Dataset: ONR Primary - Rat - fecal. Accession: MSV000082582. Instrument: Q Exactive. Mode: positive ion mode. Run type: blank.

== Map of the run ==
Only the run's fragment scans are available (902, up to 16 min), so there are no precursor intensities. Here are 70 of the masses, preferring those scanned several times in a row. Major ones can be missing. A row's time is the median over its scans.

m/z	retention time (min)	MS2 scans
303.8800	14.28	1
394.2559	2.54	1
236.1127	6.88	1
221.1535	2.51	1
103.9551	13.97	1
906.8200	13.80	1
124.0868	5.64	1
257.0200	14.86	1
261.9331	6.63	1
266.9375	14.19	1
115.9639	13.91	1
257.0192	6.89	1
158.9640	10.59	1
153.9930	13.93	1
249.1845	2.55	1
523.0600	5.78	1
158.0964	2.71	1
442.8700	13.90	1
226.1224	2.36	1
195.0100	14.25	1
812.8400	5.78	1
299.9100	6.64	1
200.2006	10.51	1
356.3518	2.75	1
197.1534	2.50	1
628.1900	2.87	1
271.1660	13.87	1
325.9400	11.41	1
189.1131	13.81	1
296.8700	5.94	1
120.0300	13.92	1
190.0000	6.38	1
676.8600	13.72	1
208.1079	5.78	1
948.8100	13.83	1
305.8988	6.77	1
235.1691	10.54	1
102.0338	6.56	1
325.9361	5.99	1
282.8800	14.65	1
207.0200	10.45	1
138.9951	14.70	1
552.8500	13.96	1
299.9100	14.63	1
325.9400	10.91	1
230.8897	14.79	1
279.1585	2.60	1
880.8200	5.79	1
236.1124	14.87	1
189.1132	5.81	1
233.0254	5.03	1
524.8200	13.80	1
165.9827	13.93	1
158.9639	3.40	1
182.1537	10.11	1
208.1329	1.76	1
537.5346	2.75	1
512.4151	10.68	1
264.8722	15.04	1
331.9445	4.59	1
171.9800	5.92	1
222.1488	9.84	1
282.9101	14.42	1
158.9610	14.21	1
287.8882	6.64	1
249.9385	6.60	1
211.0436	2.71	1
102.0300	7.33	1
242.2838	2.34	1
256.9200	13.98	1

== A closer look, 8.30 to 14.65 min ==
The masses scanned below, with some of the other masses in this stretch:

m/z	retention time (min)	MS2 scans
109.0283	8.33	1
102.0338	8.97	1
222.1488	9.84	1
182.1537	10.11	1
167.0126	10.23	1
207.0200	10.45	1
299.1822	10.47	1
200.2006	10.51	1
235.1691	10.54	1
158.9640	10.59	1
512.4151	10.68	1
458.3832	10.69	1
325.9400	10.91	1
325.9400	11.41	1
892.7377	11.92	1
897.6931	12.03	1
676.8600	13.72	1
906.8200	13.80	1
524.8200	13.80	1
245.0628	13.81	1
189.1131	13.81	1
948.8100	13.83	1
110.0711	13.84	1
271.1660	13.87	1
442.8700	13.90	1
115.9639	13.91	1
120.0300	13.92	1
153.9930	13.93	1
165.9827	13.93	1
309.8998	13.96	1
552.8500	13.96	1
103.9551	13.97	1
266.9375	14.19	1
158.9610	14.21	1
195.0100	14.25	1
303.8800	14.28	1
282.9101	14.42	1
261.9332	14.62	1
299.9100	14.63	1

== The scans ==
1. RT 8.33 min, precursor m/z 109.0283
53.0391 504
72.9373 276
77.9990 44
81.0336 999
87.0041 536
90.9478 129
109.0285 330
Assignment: The ion is C6H5O2+. (p = 0.96).
Peak assignments:
53.0391 C4H5+ loss of C2O2
81.0336 C5H5O+ loss of CO
109.0285 precursor

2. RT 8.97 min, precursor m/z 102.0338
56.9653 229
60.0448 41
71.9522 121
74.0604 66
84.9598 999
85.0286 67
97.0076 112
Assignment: No confident match or formula.

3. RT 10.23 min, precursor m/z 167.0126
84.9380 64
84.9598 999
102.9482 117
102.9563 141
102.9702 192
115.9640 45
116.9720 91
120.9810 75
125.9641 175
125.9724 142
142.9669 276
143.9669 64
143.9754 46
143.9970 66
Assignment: Likely inorganic or metal-containing ion. (p = 0.80)

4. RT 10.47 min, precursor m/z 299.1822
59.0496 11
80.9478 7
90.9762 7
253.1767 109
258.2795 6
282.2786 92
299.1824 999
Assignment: Ion C14H28NaO5+, likely [M+Na]+ of C14H28O5; structure open. This ion alone may not settle the call. (p = 0.91).
Peak assignments:
59.0496 C3H7O+
253.1767 C13H26NaO3+ loss of CH2O2
299.1824 precursor

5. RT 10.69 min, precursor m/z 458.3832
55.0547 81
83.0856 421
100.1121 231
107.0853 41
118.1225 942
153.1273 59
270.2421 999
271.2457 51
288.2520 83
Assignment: The ion is C26H52NO5+. (p = 1.00).
Peak assignments:
55.0547 C4H7+
83.0856 C6H11+
100.1121 C6H14N+
107.0853 C8H11+
118.1225 C6H16NO+
153.1273 C10H17O+
270.2421 C16H32NO2+ loss of C10H20O3

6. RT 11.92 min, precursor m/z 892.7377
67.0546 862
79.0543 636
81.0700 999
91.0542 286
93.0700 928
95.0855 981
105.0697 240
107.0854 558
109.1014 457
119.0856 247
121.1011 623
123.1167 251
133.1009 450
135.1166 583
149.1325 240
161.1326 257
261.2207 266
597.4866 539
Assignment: Level 3: TG 54:8 | C57H94O6 | [M+NH4]+.
Peak assignments:
67.0546 C5H7+
79.0543 C6H7+
81.0700 C6H9+
91.0542 C7H7+
93.0700 C7H9+
95.0855 C7H11+
105.0697 C8H9+
107.0854 C8H11+
109.1014 C8H13+
119.0856 C9H11+
121.1011 C9H13+
123.1167 C9H15+
133.1009 C10H13+
135.1166 C10H15+
149.1325 C11H17+
161.1326 C12H17+
261.2207 C18H29O+
597.4866 C39H65O4+

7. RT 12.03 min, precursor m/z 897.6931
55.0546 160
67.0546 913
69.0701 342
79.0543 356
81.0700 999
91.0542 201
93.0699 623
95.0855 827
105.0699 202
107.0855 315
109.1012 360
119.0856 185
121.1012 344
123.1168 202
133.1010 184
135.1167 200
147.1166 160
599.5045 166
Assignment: Ion C57H94NaO6+, likely [M+Na]+ of C57H94O6; structure open. (p = 0.90).
Peak assignments:
55.0546 C4H7+
67.0546 C5H7+
69.0701 C5H9+
79.0543 C6H7+
81.0700 C6H9+
91.0542 C7H7+
93.0699 C7H9+
95.0855 C7H11+
105.0699 C8H9+
107.0855 C8H11+
109.1012 C8H13+
119.0856 C9H11+
121.1012 C9H13+
123.1168 C9H15+
133.1010 C10H13+
135.1167 C10H15+
147.1166 C11H15+

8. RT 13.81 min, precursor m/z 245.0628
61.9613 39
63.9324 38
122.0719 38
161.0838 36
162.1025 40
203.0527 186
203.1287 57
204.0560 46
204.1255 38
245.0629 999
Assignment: Losses from the precursor: C2H2O to 203.0527.

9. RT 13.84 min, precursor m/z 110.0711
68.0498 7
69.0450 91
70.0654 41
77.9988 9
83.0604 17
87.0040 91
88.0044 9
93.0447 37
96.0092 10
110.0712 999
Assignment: The ion is C5H8N3+. (p = 1.00).
Peak assignments:
68.0498 C4H6N+ loss of CH2N2
69.0450 C3H5N2+ loss of C2H3N
70.0654 C4H8N+ loss of CN2
83.0604 C4H7N2+ loss of HCN
93.0447 C5H5N2+ loss of NH3
110.0712 precursor

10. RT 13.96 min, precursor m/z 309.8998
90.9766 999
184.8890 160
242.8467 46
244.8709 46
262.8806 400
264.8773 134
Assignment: Likely inorganic or metal-containing ion. (p = 0.80)

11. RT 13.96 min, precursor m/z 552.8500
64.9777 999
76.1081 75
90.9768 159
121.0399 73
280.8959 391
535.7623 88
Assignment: Likely inorganic or metal-containing ion. (p = 0.80)

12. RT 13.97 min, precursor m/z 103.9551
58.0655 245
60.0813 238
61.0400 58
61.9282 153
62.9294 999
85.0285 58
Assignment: Not annotated.

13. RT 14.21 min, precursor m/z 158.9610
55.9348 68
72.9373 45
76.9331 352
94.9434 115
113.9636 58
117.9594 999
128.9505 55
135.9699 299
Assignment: Likely inorganic or metal-containing ion. (p = 0.80)

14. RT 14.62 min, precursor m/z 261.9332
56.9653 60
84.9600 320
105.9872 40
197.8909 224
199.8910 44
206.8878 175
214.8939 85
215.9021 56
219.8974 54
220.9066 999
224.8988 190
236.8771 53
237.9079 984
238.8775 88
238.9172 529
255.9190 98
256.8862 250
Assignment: Likely inorganic or metal-containing ion. (p = 0.80)

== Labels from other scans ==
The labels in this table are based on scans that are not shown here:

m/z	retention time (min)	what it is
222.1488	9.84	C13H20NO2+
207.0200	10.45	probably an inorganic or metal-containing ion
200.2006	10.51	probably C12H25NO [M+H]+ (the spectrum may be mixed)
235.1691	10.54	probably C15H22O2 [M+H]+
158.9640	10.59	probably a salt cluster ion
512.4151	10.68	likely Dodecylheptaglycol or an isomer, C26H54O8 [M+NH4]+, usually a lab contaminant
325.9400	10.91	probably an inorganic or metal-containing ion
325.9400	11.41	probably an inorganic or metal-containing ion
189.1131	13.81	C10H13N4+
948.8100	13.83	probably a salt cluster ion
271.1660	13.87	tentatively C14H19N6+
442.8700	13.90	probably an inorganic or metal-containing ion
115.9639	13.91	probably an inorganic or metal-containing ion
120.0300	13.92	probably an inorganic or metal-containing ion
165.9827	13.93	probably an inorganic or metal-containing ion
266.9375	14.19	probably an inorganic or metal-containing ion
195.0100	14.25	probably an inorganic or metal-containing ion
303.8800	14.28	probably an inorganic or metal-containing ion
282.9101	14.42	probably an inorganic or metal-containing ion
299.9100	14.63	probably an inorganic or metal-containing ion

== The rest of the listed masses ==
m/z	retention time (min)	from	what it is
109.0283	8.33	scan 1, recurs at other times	C6H5O2+ (perhaps background, or a peak's tail)
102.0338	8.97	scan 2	unknown
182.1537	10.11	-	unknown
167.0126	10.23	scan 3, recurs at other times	probably an inorganic or metal-containing ion (perhaps background, or a peak's tail)
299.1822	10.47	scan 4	probably C14H28O5 [M+Na]+
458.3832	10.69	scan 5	C26H52NO5+
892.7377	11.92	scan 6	TG 54:8, C57H94O6 [M+NH4]+
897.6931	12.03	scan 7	probably C57H94O6 [M+Na]+
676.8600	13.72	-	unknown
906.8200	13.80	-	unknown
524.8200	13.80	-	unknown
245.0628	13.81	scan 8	unknown
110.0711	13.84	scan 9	C5H8N3+
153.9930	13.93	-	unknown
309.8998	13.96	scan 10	probably an inorganic or metal-containing ion
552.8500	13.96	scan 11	probably an inorganic or metal-containing ion
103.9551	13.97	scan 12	unknown
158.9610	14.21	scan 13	probably an inorganic or metal-containing ion
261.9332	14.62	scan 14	probably an inorganic or metal-containing ion